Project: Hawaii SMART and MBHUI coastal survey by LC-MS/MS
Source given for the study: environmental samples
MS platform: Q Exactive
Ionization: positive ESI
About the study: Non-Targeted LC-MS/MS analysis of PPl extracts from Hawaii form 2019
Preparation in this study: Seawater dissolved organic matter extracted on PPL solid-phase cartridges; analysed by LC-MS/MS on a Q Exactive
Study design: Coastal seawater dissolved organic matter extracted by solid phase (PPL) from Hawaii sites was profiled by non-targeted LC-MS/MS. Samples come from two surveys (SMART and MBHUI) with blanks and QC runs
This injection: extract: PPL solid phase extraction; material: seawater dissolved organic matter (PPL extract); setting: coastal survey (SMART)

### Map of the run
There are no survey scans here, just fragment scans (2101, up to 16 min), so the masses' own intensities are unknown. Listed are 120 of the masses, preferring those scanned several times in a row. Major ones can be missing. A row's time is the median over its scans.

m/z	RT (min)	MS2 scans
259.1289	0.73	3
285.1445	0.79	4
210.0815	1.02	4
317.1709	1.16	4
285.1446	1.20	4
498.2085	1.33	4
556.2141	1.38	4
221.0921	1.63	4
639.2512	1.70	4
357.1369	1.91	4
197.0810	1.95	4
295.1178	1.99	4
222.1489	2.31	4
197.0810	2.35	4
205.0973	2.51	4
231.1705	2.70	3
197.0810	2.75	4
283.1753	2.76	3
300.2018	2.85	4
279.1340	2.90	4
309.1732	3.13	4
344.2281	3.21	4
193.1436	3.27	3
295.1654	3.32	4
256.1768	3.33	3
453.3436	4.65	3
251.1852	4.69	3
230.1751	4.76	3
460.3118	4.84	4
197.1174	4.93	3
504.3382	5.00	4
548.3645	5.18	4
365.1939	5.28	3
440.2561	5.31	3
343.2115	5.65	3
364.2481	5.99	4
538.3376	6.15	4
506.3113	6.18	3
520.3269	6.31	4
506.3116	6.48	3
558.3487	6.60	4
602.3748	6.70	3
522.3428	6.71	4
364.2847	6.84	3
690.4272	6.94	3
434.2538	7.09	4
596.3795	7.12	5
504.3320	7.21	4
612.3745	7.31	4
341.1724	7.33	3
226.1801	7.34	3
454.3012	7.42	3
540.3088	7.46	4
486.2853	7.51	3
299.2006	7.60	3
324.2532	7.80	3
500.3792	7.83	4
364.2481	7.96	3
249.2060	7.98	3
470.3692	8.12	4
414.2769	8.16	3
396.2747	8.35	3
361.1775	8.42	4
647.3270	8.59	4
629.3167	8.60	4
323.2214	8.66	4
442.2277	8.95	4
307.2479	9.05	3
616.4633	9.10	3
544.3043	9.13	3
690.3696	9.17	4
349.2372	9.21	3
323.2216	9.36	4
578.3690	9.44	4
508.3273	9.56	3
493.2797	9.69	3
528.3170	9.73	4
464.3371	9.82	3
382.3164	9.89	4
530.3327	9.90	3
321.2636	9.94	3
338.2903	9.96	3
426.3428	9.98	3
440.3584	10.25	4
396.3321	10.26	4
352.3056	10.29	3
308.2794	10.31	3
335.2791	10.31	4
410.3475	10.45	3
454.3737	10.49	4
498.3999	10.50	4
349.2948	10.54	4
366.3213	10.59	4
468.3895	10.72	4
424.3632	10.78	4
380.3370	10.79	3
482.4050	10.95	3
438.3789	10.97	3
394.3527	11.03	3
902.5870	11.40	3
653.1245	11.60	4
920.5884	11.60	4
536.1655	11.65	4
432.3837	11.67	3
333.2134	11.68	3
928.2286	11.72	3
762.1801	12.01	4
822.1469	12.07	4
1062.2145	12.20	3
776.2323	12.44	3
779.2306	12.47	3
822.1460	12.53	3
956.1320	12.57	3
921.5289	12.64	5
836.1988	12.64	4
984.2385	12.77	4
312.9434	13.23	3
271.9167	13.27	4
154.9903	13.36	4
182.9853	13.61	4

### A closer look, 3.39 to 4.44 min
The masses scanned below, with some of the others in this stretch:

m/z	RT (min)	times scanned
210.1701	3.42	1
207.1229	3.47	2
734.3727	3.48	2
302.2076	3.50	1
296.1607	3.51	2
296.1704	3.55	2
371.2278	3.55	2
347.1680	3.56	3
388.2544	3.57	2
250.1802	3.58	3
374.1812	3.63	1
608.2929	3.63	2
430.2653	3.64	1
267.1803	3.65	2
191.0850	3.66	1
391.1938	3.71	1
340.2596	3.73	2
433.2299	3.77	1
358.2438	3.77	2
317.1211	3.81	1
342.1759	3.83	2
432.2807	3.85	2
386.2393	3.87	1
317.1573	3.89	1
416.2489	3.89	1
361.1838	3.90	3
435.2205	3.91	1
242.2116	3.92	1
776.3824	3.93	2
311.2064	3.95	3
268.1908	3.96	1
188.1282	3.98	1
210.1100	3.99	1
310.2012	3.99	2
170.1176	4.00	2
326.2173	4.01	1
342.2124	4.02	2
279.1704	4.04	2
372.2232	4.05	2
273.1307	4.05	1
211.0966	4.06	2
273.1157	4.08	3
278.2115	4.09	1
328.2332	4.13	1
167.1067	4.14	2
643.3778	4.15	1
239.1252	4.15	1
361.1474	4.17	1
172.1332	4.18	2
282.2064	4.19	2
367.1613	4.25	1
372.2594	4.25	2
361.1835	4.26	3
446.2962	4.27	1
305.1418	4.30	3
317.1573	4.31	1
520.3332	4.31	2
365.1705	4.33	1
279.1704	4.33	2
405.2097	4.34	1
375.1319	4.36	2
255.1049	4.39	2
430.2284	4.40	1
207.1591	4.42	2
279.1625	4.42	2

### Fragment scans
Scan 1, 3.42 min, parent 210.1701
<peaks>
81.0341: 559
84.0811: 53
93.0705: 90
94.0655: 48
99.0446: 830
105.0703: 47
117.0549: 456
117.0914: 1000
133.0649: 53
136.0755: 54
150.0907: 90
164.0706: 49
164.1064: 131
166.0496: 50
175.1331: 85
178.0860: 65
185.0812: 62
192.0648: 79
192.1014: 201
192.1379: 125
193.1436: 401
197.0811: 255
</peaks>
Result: Ion C9H24NO4+, likely [M+NH4]+ of C9H20O4; structure open. Estimated probability 0.90. Likely class: Organooxygen compounds.
Assigned peaks:
  81.0341 = C5H5O+
  93.0705 = C7H9+
  99.0446 = C5H7O2+
  105.0703 = C8H9+
  117.0914 = C6H13O2+
  175.1331 = C9H19O3+ (H2O + NH3 lost)
  193.1436 = C9H21O4+ (NH3 lost)

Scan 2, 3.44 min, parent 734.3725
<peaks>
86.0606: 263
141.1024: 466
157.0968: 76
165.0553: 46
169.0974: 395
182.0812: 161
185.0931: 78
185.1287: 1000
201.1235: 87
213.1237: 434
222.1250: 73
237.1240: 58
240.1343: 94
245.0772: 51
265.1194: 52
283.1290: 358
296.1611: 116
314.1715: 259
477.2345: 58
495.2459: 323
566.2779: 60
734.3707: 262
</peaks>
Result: Low-mass fragments fit 169.0974 C8H13N2O2+, 141.1024 C7H13N2O+, 86.0606 C4H8NO+.

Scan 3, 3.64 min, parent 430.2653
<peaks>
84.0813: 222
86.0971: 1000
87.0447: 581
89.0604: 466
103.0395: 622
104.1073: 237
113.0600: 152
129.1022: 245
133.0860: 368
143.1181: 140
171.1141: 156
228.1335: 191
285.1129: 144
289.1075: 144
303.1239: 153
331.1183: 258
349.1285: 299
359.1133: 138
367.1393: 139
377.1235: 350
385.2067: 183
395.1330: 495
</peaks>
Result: The ion is C18H40NO10+. This scan alone may not settle the call. Estimated probability 0.95.
Assigned peaks:
  87.0447 = C4H7O2+
  89.0604 = C4H9O2+
  103.0395 = C4H7O3+
  113.0600 = C6H9O2+
  133.0860 = C6H13O3+
  385.2067 = C16H33O10+ (C2H7N lost)

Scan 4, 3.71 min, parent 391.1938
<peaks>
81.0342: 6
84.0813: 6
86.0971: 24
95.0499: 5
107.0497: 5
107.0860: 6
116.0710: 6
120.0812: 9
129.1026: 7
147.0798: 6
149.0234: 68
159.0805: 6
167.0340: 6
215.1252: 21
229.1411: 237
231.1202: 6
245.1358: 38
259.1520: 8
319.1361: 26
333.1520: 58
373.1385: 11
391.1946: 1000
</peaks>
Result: Mass differences fit C6H10O4 to 245.1358, C6H10O5 to 229.1411. Low-mass fragments fit 149.0234 C8H5O3+, 86.0971 C5H12N+. Commonly read as 149.0234 (phthalate), though other structures fit.

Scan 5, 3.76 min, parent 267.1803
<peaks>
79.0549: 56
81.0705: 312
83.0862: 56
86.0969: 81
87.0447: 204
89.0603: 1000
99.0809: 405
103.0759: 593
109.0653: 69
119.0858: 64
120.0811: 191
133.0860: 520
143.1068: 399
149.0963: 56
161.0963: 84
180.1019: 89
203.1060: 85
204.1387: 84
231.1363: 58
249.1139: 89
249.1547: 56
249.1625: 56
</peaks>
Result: Candidate ion formulas, none certain: C12H27O6+ 0.81. If right, neutral C12H26O6, [M+H]+. If C12H27O6+: assigned ions: 149.0963 C10H13O+, 143.1068 C8H15O2+, 133.0860 C6H13O3+, 119.0858 C9H11+, 109.0653 C7H9O+, 103.0759 C5H11O2+, 99.0809 C6H11O+, 89.0603 C4H9O2+, 87.0447 C4H7O2+, 83.0862 C6H11+, 81.0705 C6H9+, 79.0549 C6H7+.

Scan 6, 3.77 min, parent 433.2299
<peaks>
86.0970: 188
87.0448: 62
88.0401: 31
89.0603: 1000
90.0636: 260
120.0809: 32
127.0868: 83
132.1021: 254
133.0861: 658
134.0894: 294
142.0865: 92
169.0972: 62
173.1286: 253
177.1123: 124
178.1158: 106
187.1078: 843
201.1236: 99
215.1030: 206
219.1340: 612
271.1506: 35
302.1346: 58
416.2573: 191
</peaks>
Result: Low-mass fragments fit 173.1286 C8H17N2O2+, 169.0972 C8H13N2O2+, 142.0865 C7H12NO2+, 133.0861 C6H13O3+, 132.1021 C6H14NO2+, 127.0868 C6H11N2O+, 89.0603 C4H9O2+, 86.0970 C5H12N+. Commonly read as 133.0861 (polyethylene glycol unit), 89.0603 (polyethylene glycol unit), 86.0970 (leucine or isoleucine immonium), though other structures fit.

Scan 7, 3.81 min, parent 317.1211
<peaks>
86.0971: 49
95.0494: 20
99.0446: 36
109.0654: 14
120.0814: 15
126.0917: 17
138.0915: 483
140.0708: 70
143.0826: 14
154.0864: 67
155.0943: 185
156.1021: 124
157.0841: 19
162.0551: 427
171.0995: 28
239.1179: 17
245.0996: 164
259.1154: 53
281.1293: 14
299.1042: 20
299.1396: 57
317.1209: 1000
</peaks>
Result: Low-mass fragments fit 156.1021 C8H14NO2+, 154.0864 C8H12NO2+, 140.0708 C7H10NO2+, 138.0915 C8H12NO+, 99.0446 C5H7O2+, 86.0971 C5H12N+.

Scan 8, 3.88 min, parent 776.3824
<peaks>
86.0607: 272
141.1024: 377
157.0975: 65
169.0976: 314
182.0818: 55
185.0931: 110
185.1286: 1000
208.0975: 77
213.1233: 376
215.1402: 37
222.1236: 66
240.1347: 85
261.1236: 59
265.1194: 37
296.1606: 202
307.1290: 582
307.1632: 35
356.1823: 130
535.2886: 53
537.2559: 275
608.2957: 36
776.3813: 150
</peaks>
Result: Low-mass fragments fit 169.0976 C8H13N2O2+, 157.0975 C7H13N2O2+, 141.1024 C7H13N2O+, 86.0607 C4H8NO+.

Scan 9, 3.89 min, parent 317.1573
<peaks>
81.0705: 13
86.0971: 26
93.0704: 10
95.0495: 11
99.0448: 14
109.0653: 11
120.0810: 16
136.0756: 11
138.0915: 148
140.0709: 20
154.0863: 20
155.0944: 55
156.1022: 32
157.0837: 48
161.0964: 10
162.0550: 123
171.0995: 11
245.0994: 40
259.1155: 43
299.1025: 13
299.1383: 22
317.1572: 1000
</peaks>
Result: Low-mass fragments fit 156.1022 C8H14NO2+, 154.0863 C8H12NO2+, 140.0709 C7H10NO2+, 138.0915 C8H12NO+, 136.0756 C8H10NO+, 120.0810 C8H10N+, 109.0653 C7H9O+, 99.0448 C5H7O2+, 95.0495 C6H7O+, 93.0704 C7H9+, 81.0705 C6H9+.

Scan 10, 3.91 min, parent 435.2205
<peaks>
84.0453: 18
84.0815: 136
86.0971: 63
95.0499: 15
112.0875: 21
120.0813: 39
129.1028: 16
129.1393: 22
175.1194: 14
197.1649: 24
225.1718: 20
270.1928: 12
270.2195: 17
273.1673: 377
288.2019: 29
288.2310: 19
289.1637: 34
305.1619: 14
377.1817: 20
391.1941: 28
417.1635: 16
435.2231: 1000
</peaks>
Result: Mass differences fit C6H10O5 to 273.1673. Low-mass fragments fit 129.1393 C7H17N2+, 120.0813 C8H10N+, 112.0875 C5H10N3+, 86.0971 C5H12N+, 84.0815 C5H10N+. Commonly read as 86.0971 (leucine or isoleucine immonium), 84.0815 (lysine or pipecolate immonium), though other structures fit.

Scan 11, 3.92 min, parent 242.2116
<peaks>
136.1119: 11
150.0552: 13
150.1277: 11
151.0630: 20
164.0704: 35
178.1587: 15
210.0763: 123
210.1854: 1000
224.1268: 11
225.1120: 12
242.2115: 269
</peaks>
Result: Ion C14H28NO2+, likely [M+H]+ of C14H27NO2; structure open. Estimated probability 0.87.
Assigned peaks:
  210.1854 = C13H24NO+ (CH4O lost)
  242.2115 = C14H28NO2+ precursor

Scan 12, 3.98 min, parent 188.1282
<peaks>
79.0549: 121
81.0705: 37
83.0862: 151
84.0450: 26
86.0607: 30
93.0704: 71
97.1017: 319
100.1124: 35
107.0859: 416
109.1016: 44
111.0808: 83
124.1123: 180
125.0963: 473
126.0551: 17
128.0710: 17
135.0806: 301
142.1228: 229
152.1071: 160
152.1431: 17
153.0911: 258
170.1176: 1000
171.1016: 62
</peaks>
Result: [M+H]+ of C9H17NO3; best candidate, uncertain: 9-amino-9-oxononanoic acid, NC(=O)CCCCCCCC(=O)O. Estimated probability 0.53. Likely class: Fatty Acyls.
Chance of each structure for C9H17NO3 [M+H]+:
  9-amino-9-oxononanoic acid, NC(=O)CCCCCCCC(=O)O (0.53)
  8-amino-7-oxononanoic acid, CC(N)C(=O)CCCCCC(=O)O (0.07)
  8-amino-2-methyl-8-oxooctanoic acid, CC(CCCCCC(N)=O)C(=O)O (0.05)
  something else (0.35)
Assigned peaks:
  79.0549 = C6H7+
  83.0862 = C6H11+
  93.0704 = C7H9+
  97.1017 = C7H13+ (C2H5NO3 lost)
  107.0859 = C8H11+
  109.1016 = C8H13+ (CH5NO3 lost)
  111.0808 = C7H11O+ (C2H7NO2 lost)
  124.1123 = C8H14N+ (CH2O2 + H2O lost)
  125.0963 = C8H13O+ (CH5NO2 lost)
  135.0806 = C9H11O+ (2 H2O + NH3 lost)
  142.1228 = C8H16NO+ (CH2O2 lost)
  152.1071 = C9H14NO+ (2 H2O lost)
  153.0911 = C9H13O2+ (H2O + NH3 lost)
  170.1176 = C9H16NO2+ (H2O lost)
  171.1016 = C9H15O3+ (NH3 lost)

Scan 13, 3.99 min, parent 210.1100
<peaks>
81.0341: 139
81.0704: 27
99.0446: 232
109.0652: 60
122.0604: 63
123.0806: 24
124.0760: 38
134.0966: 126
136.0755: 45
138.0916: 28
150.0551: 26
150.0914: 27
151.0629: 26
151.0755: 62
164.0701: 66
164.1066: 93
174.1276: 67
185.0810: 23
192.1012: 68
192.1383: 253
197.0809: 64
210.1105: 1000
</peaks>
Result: Appears at about the same time as scan 12, and together they fit one molecule, C9H17NO3, as [M+H]+ there and [M+Na]+ here. The ion is then C9H17NNaO3+.
Assigned peaks:
  81.0341 = C5H5O+
  81.0704 = C6H9+
  99.0446 = C5H7O2+
  109.0652 = C7H9O+
  122.0604 = C7H8NO+
  123.0806 = C8H11O+
  124.0760 = C7H10NO+
  134.0966 = C9H12N+
  136.0755 = C8H10NO+
  138.0916 = C8H12NO+
  150.0914 = C9H12NO+
  151.0755 = C9H11O2+
  210.1105 = C9H17NNaO3+ precursor

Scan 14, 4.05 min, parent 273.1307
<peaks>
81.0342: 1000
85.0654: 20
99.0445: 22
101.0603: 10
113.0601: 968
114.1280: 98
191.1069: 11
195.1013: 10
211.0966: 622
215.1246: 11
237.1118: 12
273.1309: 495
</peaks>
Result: Ion formula probably C11H22NaO6+. Estimated probability 0.59.
Assigned peaks:
  81.0342 = C5H5O+
  113.0601 = C6H9O2+
  273.1309 = C11H22NaO6+ precursor

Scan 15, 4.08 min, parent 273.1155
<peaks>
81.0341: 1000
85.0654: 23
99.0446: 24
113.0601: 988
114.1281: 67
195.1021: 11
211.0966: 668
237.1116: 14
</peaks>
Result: Candidate ion formulas, none certain: C13H21O4S+ 0.88. If right, neutral C13H20O4S, [M+H]+. If C13H21O4S+: assigned ions: 211.0966 C11H15O4+, 113.0601 C6H9O2+, 81.0341 C5H5O+.

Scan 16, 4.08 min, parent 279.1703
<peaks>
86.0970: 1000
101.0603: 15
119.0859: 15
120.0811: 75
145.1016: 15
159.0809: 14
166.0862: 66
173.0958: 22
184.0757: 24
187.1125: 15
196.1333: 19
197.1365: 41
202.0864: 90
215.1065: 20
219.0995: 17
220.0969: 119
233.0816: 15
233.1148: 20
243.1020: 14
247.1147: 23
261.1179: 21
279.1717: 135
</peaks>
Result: Ion C15H23N2O3+, likely [M+H]+ of C15H22N2O3; structure open. Estimated probability 0.83.
Assigned peaks:
  86.0970 = C5H12N+
  120.0811 = C8H10N+
  166.0862 = C9H12NO2+
  202.0864 = C12H12NO2+
  220.0969 = C12H14NO3+ (C3H9N lost)
  279.1717 = C15H23N2O3+ precursor

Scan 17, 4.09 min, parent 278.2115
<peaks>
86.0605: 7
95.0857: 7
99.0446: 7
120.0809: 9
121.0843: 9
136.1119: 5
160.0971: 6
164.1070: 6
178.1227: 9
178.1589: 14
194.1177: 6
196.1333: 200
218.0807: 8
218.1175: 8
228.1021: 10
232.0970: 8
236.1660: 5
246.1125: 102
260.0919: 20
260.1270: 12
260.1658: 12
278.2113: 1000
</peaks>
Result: Ion formula probably C17H28NO2+. Estimated probability 0.79.
Assigned peaks:
  120.0809 = C8H10N+
  178.1227 = C11H16NO+
  178.1589 = C12H20N+
  196.1333 = C11H18NO2+ (C6H10 lost)
  278.2113 = C17H28NO2+ precursor

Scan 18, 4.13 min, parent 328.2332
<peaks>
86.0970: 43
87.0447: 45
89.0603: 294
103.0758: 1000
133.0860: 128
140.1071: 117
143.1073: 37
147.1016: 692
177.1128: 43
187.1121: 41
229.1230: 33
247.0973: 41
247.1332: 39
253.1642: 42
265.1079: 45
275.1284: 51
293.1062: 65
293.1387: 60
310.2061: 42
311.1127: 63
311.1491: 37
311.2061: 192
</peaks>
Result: [M+NH4]+ of C14H30O7; best candidate, uncertain: COCCOCCOCCOCCOCCOCCOC. Estimated probability 0.57. Likely class: Organooxygen compounds.
Chance of each structure for C14H30O7 [M+NH4]+:
  COCCOCCOCCOCCOCCOCCOC (0.57)
  something else (0.43)
Assigned peaks:
  87.0447 = C4H7O2+
  89.0603 = C4H9O2+
  103.0758 = C5H11O2+
  133.0860 = C6H13O3+
  147.1016 = C7H15O3+
  177.1128 = C8H17O4+

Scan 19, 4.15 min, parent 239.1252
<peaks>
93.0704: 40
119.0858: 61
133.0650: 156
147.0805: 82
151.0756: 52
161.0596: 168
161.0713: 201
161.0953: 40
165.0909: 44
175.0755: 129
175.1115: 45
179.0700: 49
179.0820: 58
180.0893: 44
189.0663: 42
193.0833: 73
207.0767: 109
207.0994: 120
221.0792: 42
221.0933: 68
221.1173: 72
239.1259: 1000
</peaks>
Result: Ion C11H20NaO4+, likely [M+Na]+ of C11H20O4; structure open.

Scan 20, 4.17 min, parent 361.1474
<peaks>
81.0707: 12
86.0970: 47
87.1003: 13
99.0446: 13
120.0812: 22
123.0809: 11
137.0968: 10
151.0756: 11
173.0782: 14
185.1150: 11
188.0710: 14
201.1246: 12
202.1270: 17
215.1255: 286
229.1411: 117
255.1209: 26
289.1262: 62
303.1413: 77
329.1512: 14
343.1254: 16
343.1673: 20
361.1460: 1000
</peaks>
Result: Low-mass fragments fit 120.0812 C8H10N+, 86.0970 C5H12N+. Commonly read as 86.0970 (leucine or isoleucine immonium), though other structures fit.

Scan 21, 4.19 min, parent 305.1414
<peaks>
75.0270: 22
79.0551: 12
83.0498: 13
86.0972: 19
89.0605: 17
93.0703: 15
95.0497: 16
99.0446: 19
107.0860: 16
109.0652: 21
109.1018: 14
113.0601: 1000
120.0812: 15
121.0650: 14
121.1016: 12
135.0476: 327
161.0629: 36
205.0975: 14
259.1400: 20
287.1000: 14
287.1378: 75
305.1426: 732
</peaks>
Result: Ion formula probably C14H25O5S+. Estimated probability 0.76.
Assigned peaks:
  113.0601 = C6H9O2+
  135.0476 = C5H11O2S+
  305.1426 = C14H25O5S+ precursor

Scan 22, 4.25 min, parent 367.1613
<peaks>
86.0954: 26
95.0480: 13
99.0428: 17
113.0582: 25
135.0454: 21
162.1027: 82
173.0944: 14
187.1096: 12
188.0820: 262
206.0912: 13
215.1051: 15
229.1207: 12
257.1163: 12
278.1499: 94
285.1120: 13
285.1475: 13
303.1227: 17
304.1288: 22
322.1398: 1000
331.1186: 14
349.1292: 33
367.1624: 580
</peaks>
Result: Ion formula probably C16H23N4O6+. Estimated probability 0.76.
Assigned peaks:
  162.1027 = C9H12N3+
  188.0820 = C10H10N3O+
  278.1499 = C14H20N3O3+ (C2H3NO3 lost)
  322.1398 = C15H20N3O5+ (CH3NO lost)
  367.1624 = C16H23N4O6+ precursor

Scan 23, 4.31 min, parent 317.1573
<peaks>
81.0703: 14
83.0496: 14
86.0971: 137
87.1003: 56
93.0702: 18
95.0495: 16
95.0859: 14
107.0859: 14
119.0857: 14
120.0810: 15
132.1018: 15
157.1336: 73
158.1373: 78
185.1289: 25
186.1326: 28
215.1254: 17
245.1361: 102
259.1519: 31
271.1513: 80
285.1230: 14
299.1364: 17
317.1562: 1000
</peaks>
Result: Low-mass fragments fit 157.1336 C8H17N2O+, 132.1018 C6H14NO2+, 120.0810 C8H10N+, 119.0857 C9H11+, 107.0859 C8H11+, 95.0859 C7H11+, 95.0495 C6H7O+, 93.0702 C7H9+, 86.0971 C5H12N+, 83.0496 C5H7O+, 81.0703 C6H9+. Commonly read as 86.0971 (leucine or isoleucine immonium), though other structures fit. Candidate ion formulas, none certain: C11H21N6O5+ 0.25.

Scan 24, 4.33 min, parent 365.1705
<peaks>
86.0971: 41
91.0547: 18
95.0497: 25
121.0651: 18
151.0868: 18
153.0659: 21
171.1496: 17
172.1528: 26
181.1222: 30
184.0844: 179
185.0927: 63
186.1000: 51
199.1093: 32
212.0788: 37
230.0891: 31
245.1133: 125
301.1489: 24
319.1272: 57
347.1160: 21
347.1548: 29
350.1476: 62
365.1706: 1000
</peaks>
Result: Low-mass fragments fit 171.1496 C9H19N2O+, 153.0659 C7H9N2O2+, 151.0868 C8H11N2O+, 121.0651 C8H9O+, 95.0497 C6H7O+, 91.0547 C7H7+, 86.0971 C5H12N+. Commonly read as 86.0971 (leucine or isoleucine immonium), though other structures fit. Candidate ion formulas, none certain: C18H25N2O6+ 0.32.

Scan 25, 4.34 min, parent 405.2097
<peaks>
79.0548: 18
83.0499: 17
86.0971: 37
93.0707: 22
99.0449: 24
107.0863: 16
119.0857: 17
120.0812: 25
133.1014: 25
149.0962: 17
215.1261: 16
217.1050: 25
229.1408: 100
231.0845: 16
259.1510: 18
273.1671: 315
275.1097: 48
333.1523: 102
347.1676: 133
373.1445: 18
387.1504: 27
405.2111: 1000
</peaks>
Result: Mass differences fit C5H8O4 to 273.1671. Low-mass fragments fit 149.0962 C10H13O+, 133.1014 C10H13+, 120.0812 C8H10N+, 119.0857 C9H11+, 79.0548 C6H7+.

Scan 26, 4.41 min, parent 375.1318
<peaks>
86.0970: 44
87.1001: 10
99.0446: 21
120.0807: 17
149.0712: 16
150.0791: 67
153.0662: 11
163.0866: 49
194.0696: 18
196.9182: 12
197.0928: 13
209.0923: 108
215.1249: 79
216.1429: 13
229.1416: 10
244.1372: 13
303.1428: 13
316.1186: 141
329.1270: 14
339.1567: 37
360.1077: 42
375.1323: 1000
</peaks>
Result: Mass differences fit HCl to 339.1567, CH2O2 to 329.1270. Low-mass fragments fit 163.0866 C9H11N2O+, 153.0662 C7H9N2O2+, 120.0807 C8H10N+, 99.0446 C5H7O2+, 86.0970 C5H12N+. Commonly read as 86.0970 (leucine or isoleucine immonium), though other structures fit.

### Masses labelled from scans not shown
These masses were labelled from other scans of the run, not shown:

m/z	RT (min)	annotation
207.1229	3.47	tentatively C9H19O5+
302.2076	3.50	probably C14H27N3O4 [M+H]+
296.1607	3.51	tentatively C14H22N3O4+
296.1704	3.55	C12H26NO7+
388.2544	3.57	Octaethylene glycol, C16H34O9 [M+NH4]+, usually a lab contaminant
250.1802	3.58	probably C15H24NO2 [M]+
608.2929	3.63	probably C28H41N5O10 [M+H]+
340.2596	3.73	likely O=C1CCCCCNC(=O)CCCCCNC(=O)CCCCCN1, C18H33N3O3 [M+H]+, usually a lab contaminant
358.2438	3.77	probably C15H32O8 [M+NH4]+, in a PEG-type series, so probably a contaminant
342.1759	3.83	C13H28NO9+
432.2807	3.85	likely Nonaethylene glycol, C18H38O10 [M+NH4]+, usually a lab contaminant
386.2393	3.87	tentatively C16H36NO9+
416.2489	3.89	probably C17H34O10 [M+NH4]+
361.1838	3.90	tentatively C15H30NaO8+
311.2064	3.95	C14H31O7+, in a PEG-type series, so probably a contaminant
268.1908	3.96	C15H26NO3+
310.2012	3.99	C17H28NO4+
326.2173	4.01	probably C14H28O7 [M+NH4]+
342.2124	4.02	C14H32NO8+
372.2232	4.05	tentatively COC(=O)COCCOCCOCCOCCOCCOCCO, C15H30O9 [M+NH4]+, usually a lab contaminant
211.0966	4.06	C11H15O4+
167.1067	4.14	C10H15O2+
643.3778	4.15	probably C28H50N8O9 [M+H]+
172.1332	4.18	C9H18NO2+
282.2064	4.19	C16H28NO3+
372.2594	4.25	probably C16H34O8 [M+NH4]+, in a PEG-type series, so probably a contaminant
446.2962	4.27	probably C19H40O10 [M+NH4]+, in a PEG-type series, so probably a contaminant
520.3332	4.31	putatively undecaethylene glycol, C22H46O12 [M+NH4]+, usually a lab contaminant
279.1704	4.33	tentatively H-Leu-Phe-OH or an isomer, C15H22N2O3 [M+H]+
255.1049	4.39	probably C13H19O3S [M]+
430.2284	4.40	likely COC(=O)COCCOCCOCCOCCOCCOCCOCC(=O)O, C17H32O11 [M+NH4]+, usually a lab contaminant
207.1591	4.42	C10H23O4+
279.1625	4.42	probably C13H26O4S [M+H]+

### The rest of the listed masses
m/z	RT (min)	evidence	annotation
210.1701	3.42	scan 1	probably C9H20O4 [M+NH4]+
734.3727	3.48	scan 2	no label
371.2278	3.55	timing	probably [M+H]+ of the molecule that gives 388.2544 (Octaethylene glycol), usually a lab contaminant
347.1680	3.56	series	likely a PEG-type polymer or detergent, in a series with steps of C2H4O
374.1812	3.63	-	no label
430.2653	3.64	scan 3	probably C18H40NO10+
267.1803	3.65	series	likely a PEG-type polymer or detergent, in a series with steps of C2H4O
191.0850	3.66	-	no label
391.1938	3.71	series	likely a PEG-type polymer or detergent, in a series with steps of C2H4O
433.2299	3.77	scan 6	no label
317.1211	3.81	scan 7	no label
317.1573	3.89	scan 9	no label
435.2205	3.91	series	likely a PEG-type polymer or detergent, in a series with steps of C2H4O
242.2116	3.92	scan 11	probably C14H27NO2 [M+H]+
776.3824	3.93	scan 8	no label
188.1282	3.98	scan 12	tentatively 9-amino-9-oxononanoic acid, C9H17NO3 [M+H]+
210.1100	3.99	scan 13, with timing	probably [M+Na]+ of the molecule that gives 188.1282 (tentatively 9-amino-9-oxononanoic acid)
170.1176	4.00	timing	probably [M+H-H2O]+ of the molecule that gives 188.1282 (tentatively 9-amino-9-oxononanoic acid)
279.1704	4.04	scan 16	probably C15H22N2O3 [M+H]+
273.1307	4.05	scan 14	tentatively C11H22NaO6+
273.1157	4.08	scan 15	no label
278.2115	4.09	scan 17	tentatively C17H28NO2+
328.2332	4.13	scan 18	tentatively COCCOCCOCCOCCOCCOCCOC, C14H30O7 [M+NH4]+, usually a lab contaminant
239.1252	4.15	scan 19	probably C11H20O4 [M+Na]+
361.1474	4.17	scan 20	no label
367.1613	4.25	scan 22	tentatively C16H23N4O6+
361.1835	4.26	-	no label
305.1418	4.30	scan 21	tentatively C14H25O5S+
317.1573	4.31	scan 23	no label
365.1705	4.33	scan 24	no label
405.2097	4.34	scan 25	no label
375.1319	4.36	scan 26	no label

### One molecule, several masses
- At 3.57 min, 2 masses probably come from one molecule, Octaethylene glycol (C16H34O9), usually a lab contaminant: 388.2544 [M+NH4]+ and 371.2278 [M+H]+.
- At 3.98 min, 3 masses probably come from one molecule, tentatively 9-amino-9-oxononanoic acid (C9H17NO3): 188.1282 [M+H]+, 210.1100 [M+Na]+ and 170.1176 [M+H-H2O]+.